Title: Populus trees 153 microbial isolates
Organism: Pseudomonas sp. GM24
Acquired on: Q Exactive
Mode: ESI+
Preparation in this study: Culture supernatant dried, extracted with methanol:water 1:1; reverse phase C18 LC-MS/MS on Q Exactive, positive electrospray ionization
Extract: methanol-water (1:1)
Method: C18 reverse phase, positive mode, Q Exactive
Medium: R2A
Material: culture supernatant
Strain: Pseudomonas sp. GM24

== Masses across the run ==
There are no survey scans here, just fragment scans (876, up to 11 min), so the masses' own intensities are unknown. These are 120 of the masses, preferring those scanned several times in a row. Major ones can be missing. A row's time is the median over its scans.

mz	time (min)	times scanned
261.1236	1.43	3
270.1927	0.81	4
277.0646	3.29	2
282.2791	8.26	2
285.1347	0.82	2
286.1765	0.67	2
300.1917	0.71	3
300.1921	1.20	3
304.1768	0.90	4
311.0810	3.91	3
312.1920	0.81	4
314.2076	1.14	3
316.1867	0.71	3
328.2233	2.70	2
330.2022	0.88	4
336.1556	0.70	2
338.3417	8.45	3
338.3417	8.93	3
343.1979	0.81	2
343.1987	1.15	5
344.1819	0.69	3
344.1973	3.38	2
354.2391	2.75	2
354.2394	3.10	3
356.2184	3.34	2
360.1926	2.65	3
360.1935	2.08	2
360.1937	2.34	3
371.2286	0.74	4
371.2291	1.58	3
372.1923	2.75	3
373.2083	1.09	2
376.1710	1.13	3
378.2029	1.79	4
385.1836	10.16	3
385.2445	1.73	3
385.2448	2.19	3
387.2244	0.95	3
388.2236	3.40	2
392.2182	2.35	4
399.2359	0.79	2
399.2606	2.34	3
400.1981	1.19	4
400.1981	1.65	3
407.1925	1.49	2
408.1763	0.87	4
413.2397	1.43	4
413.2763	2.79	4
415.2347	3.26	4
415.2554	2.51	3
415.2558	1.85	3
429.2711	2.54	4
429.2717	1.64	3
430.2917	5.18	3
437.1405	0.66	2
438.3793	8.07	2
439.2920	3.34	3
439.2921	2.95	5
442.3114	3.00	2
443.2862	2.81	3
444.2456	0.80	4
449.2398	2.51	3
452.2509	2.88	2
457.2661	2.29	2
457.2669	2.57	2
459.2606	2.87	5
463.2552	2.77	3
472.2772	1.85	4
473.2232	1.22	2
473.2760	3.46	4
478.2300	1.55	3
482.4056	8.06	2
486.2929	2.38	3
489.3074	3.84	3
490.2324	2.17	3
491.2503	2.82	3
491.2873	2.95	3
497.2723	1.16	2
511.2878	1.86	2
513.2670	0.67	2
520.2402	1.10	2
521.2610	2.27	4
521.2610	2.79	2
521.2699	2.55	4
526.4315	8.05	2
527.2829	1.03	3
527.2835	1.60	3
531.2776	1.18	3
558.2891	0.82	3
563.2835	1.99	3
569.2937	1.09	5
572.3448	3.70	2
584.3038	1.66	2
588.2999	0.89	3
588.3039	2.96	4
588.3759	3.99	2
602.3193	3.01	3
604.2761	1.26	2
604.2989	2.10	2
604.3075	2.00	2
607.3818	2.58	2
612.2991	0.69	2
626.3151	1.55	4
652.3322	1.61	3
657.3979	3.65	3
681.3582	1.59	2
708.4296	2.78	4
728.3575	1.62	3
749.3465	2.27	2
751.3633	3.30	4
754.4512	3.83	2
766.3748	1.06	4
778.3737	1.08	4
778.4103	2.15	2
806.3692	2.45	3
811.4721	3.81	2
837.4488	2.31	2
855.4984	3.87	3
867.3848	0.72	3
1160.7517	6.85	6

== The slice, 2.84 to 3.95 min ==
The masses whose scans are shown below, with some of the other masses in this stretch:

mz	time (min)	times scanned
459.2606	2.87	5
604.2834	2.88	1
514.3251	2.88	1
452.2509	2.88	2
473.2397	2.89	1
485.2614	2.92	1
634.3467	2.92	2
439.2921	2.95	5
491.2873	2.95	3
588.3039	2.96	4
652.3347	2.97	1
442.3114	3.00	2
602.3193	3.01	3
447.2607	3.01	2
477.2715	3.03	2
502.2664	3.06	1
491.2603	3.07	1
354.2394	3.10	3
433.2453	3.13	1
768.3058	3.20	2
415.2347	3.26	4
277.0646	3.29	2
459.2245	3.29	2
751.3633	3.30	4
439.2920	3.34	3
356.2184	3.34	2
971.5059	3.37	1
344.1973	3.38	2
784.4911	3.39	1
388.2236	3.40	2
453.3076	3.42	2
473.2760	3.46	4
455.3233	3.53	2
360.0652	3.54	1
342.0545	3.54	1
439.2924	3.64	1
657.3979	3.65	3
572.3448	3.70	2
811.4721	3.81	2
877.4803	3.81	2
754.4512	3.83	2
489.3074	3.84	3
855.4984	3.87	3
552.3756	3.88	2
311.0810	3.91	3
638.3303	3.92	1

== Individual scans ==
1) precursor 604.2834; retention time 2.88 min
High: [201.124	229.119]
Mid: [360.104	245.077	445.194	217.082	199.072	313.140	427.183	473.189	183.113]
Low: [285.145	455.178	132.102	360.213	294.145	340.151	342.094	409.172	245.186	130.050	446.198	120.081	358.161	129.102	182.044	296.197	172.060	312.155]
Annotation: Likely formula C25H41N5O12 ([M+H]+, ion C25H42N5O12+). Class: Polypeptides.
Peak assignments: 473.189 = C19H29N4O10+; 455.178 = C19H27N4O9+; 445.194 = C18H29N4O9+; 360.213 = C16H30N3O6+; 360.104 = C13H18N3O9+; 358.161 = C15H24N3O7+; 342.094 = C13H16N3O8+; 340.151 = C15H22N3O6+; 313.140 = C14H21N2O6+; 312.155 = C14H22N3O5+; 296.197 = C15H26N3O3+; 294.145 = C14H20N3O4+; 285.145 = C13H21N2O5+; 245.186 = C12H25N2O3+; 245.077 = C9H13N2O6+; 229.119 = C10H17N2O4+; 217.082 = C8H13N2O5+; 201.124 = C9H17N2O3+; 199.072 = C8H11N2O4+; 183.113 = C9H15N2O2+; 182.044 = C8H8NO4+; 172.060 = C7H10NO4+; 132.102 = C6H14NO2+; 130.050 = C5H8NO3+; 120.081 = C8H10N+

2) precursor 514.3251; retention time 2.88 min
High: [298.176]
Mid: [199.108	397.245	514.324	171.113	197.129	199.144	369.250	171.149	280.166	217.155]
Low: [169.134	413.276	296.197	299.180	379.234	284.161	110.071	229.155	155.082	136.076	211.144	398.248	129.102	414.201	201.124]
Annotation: Likely formula C24H43N5O7 ([M+H]+, ion C24H44N5O7+).
Peak assignments: 514.324 = C24H44N5O7+ (precursor); 413.276 = C20H37N4O5+; 397.245 = C19H33N4O5+; 379.234 = C19H31N4O4+; 369.250 = C18H33N4O4+; 298.176 = C14H24N3O4+; 296.197 = C15H26N3O3+; 284.161 = C13H22N3O4+; 280.166 = C14H22N3O3+; 229.155 = C11H21N2O3+; 217.155 = C10H21N2O3+; 211.144 = C11H19N2O2+; 201.124 = C9H17N2O3+; 199.144 = C10H19N2O2+; 199.108 = C9H15N2O3+; 197.129 = C10H17N2O2+; 171.149 = C9H19N2O+; 171.113 = C8H15N2O2+; 169.134 = C9H17N2O+; 155.082 = C7H11N2O2+; 136.076 = C8H10NO+; 110.071 = C5H8N3+
Structure candidates for C24H43N5O7 [M+H]+, most likely first: CC(C)C(NC(=O)C(NC(=O)C(NC(=O)C1CCCN1C(=O)C(N)C(C)O)C(C)C)C(C)C)C(=O)O (in silico): 11%; other: 89%

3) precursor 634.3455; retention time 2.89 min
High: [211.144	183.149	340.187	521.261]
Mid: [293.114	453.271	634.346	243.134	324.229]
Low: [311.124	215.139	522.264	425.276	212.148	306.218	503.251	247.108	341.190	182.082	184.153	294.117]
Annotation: Likely formula C31H47N5O9 ([M+H]+, ion C31H48N5O9+).
Peak assignments: 634.346 = C31H48N5O9+ (precursor); 521.261 = C25H37N4O8+; 503.251 = C25H35N4O7+; 453.271 = C22H37N4O6+; 340.187 = C16H26N3O5+; 324.229 = C17H30N3O3+; 311.124 = C14H19N2O6+; 306.218 = C17H28N3O2+; 293.114 = C14H17N2O5+; 247.108 = C13H15N2O3+; 243.134 = C11H19N2O4+; 215.139 = C10H19N2O3+; 211.144 = C11H19N2O2+; 183.149 = C10H19N2O+; 182.082 = C9H12NO3+

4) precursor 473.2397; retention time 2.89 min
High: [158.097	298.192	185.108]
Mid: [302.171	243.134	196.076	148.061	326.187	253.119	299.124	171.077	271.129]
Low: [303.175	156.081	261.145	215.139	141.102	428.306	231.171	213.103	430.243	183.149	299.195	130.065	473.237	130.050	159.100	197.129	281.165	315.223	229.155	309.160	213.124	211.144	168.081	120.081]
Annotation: Likely formula C24H32N4O6 ([M+H]+, ion C24H33N4O6+).
Peak assignments: 473.237 = C24H33N4O6+ (precursor); 326.187 = C19H24N3O2+; 309.160 = C19H21N2O2+; 302.171 = C13H24N3O5+; 299.124 = C13H19N2O6+; 298.192 = C18H24N3O+; 281.165 = C18H21N2O+; 271.129 = C12H19N2O5+; 261.145 = C11H21N2O5+; 253.119 = C12H17N2O4+; 243.134 = C11H19N2O4+; 231.171 = C11H23N2O3+; 229.155 = C11H21N2O3+; 215.139 = C10H19N2O3+; 213.124 = C10H17N2O3+; 213.103 = C13H13N2O+; 211.144 = C11H19N2O2+; 197.129 = C10H17N2O2+; 196.076 = C13H10NO+; 185.108 = C12H13N2+; 183.149 = C10H19N2O+; 171.077 = C7H11N2O3+; 168.081 = C12H10N+; 158.097 = C11H12N+; 156.081 = C11H10N+; 148.061 = C5H10NO4+; 141.102 = C7H13N2O+; 130.065 = C9H8N+; 130.050 = C5H8NO3+; 120.081 = C8H10N+

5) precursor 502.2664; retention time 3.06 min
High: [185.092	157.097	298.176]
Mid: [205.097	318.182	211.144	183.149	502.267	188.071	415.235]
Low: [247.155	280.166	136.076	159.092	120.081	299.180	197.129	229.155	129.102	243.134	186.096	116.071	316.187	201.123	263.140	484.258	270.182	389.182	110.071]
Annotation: Tentative composition C25H36N5O6+. This scan alone may not settle the call.
Peak assignments: 502.267 = C25H36N5O6+ (precursor); 415.235 = C22H31N4O4+ loss of C3H5NO2; 389.182 = C19H25N4O5+; 318.182 = C17H24N3O3+; 316.187 = C14H26N3O5+; 298.176 = C14H24N3O4+; 280.166 = C14H22N3O3+; 270.182 = C13H24N3O3+; 263.140 = C14H19N2O3+; 247.155 = C13H19N4O+; 243.134 = C11H19N2O4+; 229.155 = C11H21N2O3+; 211.144 = C11H19N2O2+; 205.097 = C11H13N2O2+; 201.123 = C9H17N2O3+; 197.129 = C10H17N2O2+; 188.071 = C11H10NO2+; 185.092 = C8H13N2O3+; 183.149 = C10H19N2O+; 159.092 = C10H11N2+; 157.097 = C7H13N2O2+; 136.076 = C8H10NO+; 120.081 = C8H10N+; 116.071 = C5H10NO2+; 110.071 = C5H8N3+

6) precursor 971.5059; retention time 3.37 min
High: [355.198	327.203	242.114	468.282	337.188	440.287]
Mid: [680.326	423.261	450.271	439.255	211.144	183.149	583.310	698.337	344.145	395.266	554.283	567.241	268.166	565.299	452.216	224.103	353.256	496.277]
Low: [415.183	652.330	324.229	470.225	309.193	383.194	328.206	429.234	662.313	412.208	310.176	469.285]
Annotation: Formula: undetermined. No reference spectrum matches.

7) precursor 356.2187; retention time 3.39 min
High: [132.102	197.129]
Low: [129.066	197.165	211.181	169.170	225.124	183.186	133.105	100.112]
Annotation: Likely formula C17H29N3O5 ([M+H]+, ion C17H30N3O5+).
Peak assignments: 225.124 = C11H17N2O3+; 211.181 = C12H23N2O+; 197.165 = C11H21N2O+; 197.129 = C10H17N2O2+; 183.186 = C11H23N2+; 169.170 = C10H21N2+; 132.102 = C6H14NO2+; 129.066 = C5H9N2O2+; 100.112 = C6H14N+

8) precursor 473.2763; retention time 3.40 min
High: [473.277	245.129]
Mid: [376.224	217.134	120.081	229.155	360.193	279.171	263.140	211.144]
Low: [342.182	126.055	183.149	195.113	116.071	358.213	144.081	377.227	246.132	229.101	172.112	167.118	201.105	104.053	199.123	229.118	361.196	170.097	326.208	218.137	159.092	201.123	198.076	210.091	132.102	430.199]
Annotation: Likely formula C25H36N4O5 ([M+H]+, ion C25H37N4O5+). Class: Polypeptides.
Peak assignments: 473.277 = C25H37N4O5+ (precursor); 376.224 = C20H30N3O4+ loss of C5H7NO; 360.193 = C19H26N3O4+; 358.213 = C20H28N3O3+; 342.182 = C19H24N3O3+; 326.208 = C16H28N3O4+; 279.171 = C15H23N2O3+; 263.140 = C14H19N2O3+; 245.129 = C14H17N2O2+; 229.155 = C11H21N2O3+; 229.118 = C10H17N2O4+; 229.101 = C18H13+; 217.134 = C13H17N2O+; 211.144 = C11H19N2O2+; 210.091 = C14H12NO+; 201.123 = C9H17N2O3+; 199.123 = C13H15N2+; 198.076 = C9H12NO4+; 195.113 = C10H15N2O2+; 183.149 = C10H19N2O+; 172.112 = C12H14N+; 170.097 = C12H12N+; 167.118 = C9H15N2O+; 159.092 = C10H11N2+; 144.081 = C10H10N+; 132.102 = C6H14NO2+; 126.055 = C6H8NO2+; 120.081 = C8H10N+; 116.071 = C5H10NO2+
Structure candidates for C25H36N4O5 [M+H]+, most likely first: CCC(C)C(NC(=O)C(Cc1ccccc1)NC(=O)C1CCCN1C(=O)C1CCCN1)C(=O)O (in silico): 6%; CC(C)CC(NC(=O)C(Cc1ccccc1)NC(=O)C1CCCN1C(=O)C1CCCN1)C(=O)O (in silico): 5%; other: 89%

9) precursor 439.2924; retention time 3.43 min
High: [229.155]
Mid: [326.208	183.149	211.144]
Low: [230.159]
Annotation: Likely formula C22H38N4O5 ([M+H]+, ion C22H39N4O5+).
Peak assignments: 326.208 = C16H28N3O4+; 229.155 = C11H21N2O3+; 211.144 = C11H19N2O2+; 183.149 = C10H19N2O+
Structure candidates for C22H38N4O5 [M+H]+, most likely first: CC(C)CC(N)C(=O)N1CCCC1C(=O)N1CCCC1C(=O)NC(CC(C)C)C(=O)O: 13%; CCC(C)C(N)C(=O)N1CCCC1C(=O)N1CCCC1C(=O)NC(CC(C)C)C(=O)O (in silico): 6%; CCC(C)C(N)C(=O)N1CCCC1C(=O)N1CCCC1C(=O)NC(C(=O)O)C(C)CC (in silico): 5%; CCC(C)C(NC(=O)C1CCCN1C(=O)C1CCCN1C(=O)C(N)CC(C)C)C(=O)O (in silico): 4%; other: 72%

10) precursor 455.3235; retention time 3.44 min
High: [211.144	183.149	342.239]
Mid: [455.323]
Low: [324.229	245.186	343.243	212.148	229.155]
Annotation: Likely formula C23H42N4O5 ([M+H]+, ion C23H43N4O5+).
Peak assignments: 455.323 = C23H43N4O5+ (precursor); 342.239 = C17H32N3O4+; 324.229 = C17H30N3O3+; 245.186 = C12H25N2O3+; 229.155 = C11H21N2O3+; 211.144 = C11H19N2O2+; 183.149 = C10H19N2O+

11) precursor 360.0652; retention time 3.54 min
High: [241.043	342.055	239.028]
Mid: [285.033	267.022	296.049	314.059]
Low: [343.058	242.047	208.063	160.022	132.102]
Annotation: Likely Indolokine A8, O=C(O)CNC(=O)C1=NC(C(=O)O)=C(c2c[nH]c3ccccc23)SC1 (C16H13N3O5S, [M+H]+).
Peak assignments: 342.055 = C16H12N3O4S+ loss of H2O; 314.059 = C15H12N3O3S+ loss of CH2O2; 296.049 = C15H10N3O2S+ loss of CH2O2 + H2O; 285.033 = C14H9N2O3S+ loss of C2H5NO2; 241.043 = C13H9N2OS+; 239.028 = C13H7N2OS+; 160.022 = C9H6NS+
Structure candidates for C16H13N3O5S [M+H]+, most likely first: Indolokine A8, O=C(O)CNC(=O)C1=NC(C(=O)O)=C(c2c[nH]c3ccccc23)SC1: 74%; other: 26%

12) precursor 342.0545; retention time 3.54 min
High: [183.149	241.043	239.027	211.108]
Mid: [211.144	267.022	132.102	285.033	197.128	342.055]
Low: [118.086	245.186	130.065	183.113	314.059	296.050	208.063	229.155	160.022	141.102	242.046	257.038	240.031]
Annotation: Appears at about the same time as scan 11, and the two masses fit one molecule, C16H13N3O5S, as [M+H]+ there and [M+H-H2O]+ here. So this ion is probably C16H12N3O4S+.

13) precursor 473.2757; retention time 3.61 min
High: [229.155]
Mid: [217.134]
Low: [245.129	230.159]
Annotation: Likely formula C25H36N4O5 ([M+H]+, ion C25H37N4O5+).
Peak assignments: 245.129 = C14H17N2O2+; 229.155 = C11H21N2O3+; 217.134 = C13H17N2O+
Structure candidates for C25H36N4O5 [M+H]+, most likely first: CCC(C)C(NC(=O)C1CCCN1C(=O)C(Cc1ccccc1)NC(=O)C1CCCN1)C(=O)O (in silico): 19%; CC(C)CC(NC(=O)C1CCCN1C(=O)C(Cc1ccccc1)NC(=O)C1CCCN1)C(=O)O (in silico): 3%; other: 78%

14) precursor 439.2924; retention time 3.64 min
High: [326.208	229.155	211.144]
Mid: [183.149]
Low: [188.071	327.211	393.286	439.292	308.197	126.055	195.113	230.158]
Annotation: Likely formula C22H38N4O5 ([M+H]+, ion C22H39N4O5+).
Peak assignments: 439.292 = C22H39N4O5+ (precursor); 393.286 = C21H37N4O3+ loss of CH2O2; 326.208 = C16H28N3O4+; 308.197 = C16H26N3O3+; 229.155 = C11H21N2O3+; 211.144 = C11H19N2O2+; 195.113 = C10H15N2O2+; 188.071 = C11H10NO2+; 183.149 = C10H19N2O+; 126.055 = C6H8NO2+
Structure candidates for C22H38N4O5 [M+H]+, most likely first: CC(C)CC(N)C(=O)N1CCCC1C(=O)N1CCCC1C(=O)NC(CC(C)C)C(=O)O: 9%; CCC(C)C(N)C(=O)N1CCCC1C(=O)N1CCCC1C(=O)NC(CC(C)C)C(=O)O (in silico): 7%; CCC(C)C(NC(=O)C1CCCN1C(=O)C1CCCN1C(=O)C(N)CC(C)C)C(=O)O (in silico): 4%; CCC(C)C(N)C(=O)N1CCCC1C(=O)N1CCCC1C(=O)NC(C(=O)O)C(C)CC (in silico): 4%; other: 76%

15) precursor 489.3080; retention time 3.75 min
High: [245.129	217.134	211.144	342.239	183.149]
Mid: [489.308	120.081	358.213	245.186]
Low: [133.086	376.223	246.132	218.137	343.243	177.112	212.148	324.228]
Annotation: Likely formula C26H40N4O5 ([M+H]+, ion C26H41N4O5+). Class: Polypeptides.
Peak assignments: 489.308 = C26H41N4O5+ (precursor); 376.223 = C20H30N3O4+; 358.213 = C20H28N3O3+; 342.239 = C17H32N3O4+; 324.228 = C17H30N3O3+; 245.186 = C12H25N2O3+; 245.129 = C14H17N2O2+; 217.134 = C13H17N2O+; 211.144 = C11H19N2O2+; 183.149 = C10H19N2O+; 120.081 = C8H10N+

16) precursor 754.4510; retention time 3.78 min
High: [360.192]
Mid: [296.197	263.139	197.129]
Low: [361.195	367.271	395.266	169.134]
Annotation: Ion formula C39H60N7O8+; adduct and structure open. Class: Polypeptides.
Peak assignments: 296.197 = C15H26N3O3+; 263.139 = C14H19N2O3+; 197.129 = C10H17N2O2+; 169.134 = C9H17N2O+

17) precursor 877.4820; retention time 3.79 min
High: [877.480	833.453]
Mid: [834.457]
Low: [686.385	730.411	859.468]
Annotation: Likely formula C43H66N8O10 ([M+Na]+, ion C43H66N8NaO10+).
Peak assignments: 877.480 = C43H66N8NaO10+ (precursor); 859.468 = C43H64N8NaO9+ loss of H2O; 730.411 = C34H57N7NaO9+

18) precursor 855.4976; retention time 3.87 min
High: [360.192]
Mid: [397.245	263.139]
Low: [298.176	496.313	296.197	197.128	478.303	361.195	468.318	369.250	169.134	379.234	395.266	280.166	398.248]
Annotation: Comes out with scan 17, and together they fit one molecule, C43H66N8O10, as [M+Na]+ there and [M+H]+ here. [M+H]+ of C43H66N8O10; a weak lead is CC(C)C(NC(=O)C(NC(=O)C1CCCN1C(=O)C(N)C(C)O)C(C)C)C(=O)NC(C(=O)N1CCCC1C(=O)N1CCCC1C(=O)NC(Cc1ccccc1)C(=O)O)C(C)C or something close to it. Class: Polypeptides.
Peak assignments: 360.192 = C19H26N3O4+; 298.176 = C14H24N3O4+; 296.197 = C15H26N3O3+; 280.166 = C14H22N3O3+; 263.139 = C14H19N2O3+; 197.128 = C10H17N2O2+; 169.134 = C9H17N2O+

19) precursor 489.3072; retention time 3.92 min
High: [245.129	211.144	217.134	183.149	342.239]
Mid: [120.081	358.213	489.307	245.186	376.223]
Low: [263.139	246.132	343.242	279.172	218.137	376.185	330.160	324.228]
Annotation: Likely formula C26H40N4O5 ([M+H]+, ion C26H41N4O5+).
Peak assignments: 489.307 = C26H41N4O5+ (precursor); 376.223 = C20H30N3O4+; 358.213 = C20H28N3O3+; 342.239 = C17H32N3O4+; 324.228 = C17H30N3O3+; 279.172 = C15H23N2O3+; 263.139 = C14H19N2O3+; 245.186 = C12H25N2O3+; 245.129 = C14H17N2O2+; 217.134 = C13H17N2O+; 211.144 = C11H19N2O2+; 183.149 = C10H19N2O+; 120.081 = C8H10N+

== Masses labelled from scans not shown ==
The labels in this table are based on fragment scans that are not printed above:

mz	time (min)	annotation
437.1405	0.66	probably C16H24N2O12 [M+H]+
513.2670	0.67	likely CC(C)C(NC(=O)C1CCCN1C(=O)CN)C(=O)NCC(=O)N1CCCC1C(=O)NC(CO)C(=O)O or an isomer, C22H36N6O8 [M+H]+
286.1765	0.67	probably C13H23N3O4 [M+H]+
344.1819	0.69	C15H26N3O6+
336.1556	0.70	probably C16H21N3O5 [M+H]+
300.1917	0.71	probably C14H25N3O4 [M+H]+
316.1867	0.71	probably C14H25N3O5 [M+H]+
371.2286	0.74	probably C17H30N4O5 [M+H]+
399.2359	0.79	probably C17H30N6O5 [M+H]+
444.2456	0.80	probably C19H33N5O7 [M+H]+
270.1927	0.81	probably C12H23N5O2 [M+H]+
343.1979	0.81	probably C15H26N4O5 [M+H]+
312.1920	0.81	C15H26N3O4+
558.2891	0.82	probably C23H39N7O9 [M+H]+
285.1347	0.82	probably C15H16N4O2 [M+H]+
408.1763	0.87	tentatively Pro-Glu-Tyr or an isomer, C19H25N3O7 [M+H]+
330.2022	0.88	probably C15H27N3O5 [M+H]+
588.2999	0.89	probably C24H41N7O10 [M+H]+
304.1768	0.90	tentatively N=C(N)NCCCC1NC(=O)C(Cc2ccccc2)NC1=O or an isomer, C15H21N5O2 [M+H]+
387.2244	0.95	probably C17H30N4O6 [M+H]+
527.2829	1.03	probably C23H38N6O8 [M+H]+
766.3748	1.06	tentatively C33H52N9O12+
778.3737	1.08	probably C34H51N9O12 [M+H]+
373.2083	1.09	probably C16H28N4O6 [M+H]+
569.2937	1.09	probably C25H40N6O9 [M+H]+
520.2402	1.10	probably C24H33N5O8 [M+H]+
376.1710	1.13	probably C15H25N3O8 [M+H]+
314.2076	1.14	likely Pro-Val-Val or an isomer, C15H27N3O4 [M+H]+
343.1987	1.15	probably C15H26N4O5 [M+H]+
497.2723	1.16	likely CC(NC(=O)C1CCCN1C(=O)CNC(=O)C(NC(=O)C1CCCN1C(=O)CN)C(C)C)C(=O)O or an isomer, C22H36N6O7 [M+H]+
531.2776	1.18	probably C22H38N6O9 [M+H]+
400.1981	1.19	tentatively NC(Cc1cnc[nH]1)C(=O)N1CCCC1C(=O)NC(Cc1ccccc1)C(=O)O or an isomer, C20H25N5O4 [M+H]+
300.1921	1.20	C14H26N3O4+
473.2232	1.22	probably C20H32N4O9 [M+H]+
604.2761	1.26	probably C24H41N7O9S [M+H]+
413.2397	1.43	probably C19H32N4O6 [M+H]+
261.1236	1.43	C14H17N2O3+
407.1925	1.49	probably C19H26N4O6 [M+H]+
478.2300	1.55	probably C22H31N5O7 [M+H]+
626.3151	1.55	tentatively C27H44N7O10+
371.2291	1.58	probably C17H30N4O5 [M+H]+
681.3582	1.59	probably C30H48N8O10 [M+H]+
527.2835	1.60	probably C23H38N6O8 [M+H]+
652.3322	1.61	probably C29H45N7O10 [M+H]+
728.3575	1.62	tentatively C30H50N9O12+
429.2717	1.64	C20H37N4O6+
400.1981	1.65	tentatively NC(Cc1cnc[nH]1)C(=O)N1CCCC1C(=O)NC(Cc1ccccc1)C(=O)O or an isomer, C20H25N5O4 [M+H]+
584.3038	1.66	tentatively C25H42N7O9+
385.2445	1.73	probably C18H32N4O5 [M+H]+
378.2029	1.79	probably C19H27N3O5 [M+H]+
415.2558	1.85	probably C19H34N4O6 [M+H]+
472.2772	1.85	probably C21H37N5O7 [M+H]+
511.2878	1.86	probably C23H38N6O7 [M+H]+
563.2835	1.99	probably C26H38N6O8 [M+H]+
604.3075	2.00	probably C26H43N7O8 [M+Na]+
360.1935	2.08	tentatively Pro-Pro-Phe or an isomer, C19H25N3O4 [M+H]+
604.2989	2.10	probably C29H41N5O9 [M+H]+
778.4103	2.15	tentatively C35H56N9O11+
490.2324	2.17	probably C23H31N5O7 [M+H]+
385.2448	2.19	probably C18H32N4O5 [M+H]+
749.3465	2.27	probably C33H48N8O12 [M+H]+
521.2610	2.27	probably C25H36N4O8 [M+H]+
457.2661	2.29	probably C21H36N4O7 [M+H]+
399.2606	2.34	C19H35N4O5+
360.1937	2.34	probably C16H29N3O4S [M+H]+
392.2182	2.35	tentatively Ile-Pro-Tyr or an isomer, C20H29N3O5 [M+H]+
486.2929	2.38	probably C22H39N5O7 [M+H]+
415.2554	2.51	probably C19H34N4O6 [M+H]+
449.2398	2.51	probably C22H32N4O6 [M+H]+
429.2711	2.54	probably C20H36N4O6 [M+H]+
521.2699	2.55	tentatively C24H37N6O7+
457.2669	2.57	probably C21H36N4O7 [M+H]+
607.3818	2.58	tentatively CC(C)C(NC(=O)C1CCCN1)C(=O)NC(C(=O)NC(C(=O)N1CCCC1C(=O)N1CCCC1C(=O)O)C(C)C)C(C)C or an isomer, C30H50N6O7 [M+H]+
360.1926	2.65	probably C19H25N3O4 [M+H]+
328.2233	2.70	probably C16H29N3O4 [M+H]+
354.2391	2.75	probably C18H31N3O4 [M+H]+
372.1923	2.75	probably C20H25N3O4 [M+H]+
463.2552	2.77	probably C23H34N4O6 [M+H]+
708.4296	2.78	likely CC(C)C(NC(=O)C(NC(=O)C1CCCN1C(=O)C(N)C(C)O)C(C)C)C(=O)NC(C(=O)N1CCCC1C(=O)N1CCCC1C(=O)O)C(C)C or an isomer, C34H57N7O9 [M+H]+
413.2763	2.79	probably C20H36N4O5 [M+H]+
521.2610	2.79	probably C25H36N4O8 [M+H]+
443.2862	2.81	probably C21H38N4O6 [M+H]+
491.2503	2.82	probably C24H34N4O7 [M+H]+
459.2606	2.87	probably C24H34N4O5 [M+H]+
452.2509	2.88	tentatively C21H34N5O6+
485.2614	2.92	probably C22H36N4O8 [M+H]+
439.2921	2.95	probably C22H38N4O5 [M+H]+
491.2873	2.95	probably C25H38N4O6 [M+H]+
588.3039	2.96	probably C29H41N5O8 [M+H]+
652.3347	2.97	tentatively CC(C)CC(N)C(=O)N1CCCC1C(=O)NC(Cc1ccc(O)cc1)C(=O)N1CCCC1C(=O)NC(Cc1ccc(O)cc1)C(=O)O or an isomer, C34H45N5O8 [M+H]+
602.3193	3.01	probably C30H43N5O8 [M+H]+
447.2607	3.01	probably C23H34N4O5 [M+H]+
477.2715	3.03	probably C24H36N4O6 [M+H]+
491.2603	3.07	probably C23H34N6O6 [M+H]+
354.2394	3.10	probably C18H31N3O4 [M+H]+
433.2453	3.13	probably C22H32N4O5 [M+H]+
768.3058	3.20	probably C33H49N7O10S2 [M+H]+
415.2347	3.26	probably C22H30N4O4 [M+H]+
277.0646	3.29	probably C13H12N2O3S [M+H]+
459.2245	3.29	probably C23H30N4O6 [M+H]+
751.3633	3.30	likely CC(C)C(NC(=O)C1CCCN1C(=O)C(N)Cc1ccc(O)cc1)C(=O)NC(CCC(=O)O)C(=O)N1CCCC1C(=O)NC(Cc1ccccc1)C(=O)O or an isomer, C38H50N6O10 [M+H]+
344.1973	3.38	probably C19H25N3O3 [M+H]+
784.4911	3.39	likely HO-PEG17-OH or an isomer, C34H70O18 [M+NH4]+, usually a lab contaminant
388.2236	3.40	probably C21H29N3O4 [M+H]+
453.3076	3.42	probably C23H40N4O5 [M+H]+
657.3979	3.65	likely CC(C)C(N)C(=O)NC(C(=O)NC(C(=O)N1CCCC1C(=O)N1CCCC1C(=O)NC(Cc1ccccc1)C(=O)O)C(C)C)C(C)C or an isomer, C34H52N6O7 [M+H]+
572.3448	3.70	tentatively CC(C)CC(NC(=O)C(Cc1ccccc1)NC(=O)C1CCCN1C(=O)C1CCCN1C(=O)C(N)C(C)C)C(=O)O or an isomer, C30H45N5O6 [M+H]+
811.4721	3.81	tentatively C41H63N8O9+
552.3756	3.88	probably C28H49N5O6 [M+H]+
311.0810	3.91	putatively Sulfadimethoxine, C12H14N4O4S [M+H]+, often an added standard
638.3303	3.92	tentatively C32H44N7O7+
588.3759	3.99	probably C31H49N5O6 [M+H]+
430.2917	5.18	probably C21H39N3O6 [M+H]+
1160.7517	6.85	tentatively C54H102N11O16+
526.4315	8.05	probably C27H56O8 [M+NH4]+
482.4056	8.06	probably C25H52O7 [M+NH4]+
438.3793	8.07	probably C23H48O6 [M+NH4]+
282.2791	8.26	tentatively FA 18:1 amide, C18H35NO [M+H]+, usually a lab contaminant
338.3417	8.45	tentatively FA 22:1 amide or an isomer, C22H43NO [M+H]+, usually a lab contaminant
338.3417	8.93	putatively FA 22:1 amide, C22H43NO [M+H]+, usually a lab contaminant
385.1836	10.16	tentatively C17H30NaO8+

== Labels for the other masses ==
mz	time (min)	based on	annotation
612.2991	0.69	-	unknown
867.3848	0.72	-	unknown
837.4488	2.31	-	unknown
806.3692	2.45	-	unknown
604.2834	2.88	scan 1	probably C25H41N5O12 [M+H]+
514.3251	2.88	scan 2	probably C24H43N5O7 [M+H]+
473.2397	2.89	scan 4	probably C24H32N4O6 [M+H]+
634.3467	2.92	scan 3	probably C31H47N5O9 [M+H]+
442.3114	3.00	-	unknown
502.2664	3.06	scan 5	tentatively C25H36N5O6+
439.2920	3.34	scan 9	probably C22H38N4O5 [M+H]+
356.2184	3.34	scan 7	probably C17H29N3O5 [M+H]+
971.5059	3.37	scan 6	unknown
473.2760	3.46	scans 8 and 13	probably C25H36N4O5 [M+H]+
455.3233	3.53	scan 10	probably C23H42N4O5 [M+H]+
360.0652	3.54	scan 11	likely Indolokine A8, C16H13N3O5S [M+H]+
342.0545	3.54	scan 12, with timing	probably [M+H-H2O]+ of the molecule that gives 360.0652 (likely Indolokine A8)
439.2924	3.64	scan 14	probably C22H38N4O5 [M+H]+
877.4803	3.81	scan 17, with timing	probably [M+Na]+ of the molecule that gives 855.4984 (C43H66N8O10)
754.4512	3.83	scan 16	C39H60N7O8+
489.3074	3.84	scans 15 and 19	probably C26H40N4O5 [M+H]+
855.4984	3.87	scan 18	tentatively CC(C)C(NC(=O)C(NC(=O)C1CCCN1C(=O)C(N)C(C)O)C(C)C)C(=O)NC(C(=O)N1CCCC1C(=O)N1CCCC1C(=O)NC(Cc1ccccc1)C(=O)O)C(C)C or an isomer, C43H66N8O10 [M+H]+

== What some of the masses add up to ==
- At 3.54 min, 2 masses probably come from one molecule, likely Indolokine A8 (C16H13N3O5S): 360.0652 [M+H]+ and 342.0545 [M+H-H2O]+.
- At 3.87 min, 2 masses probably come from one molecule, tentatively CC(C)C(NC(=O)C(NC(=O)C1CCCN1C(=O)C(N)C(C)O)C(C)C)C(=O)NC(C(=O)N1CCCC1C(=O)N1CCCC1C(=O)NC(Cc1ccccc1)C(=O)O)C(C)C or an isomer (C43H66N8O10): 855.4984 [M+H]+ and 877.4803 [M+Na]+.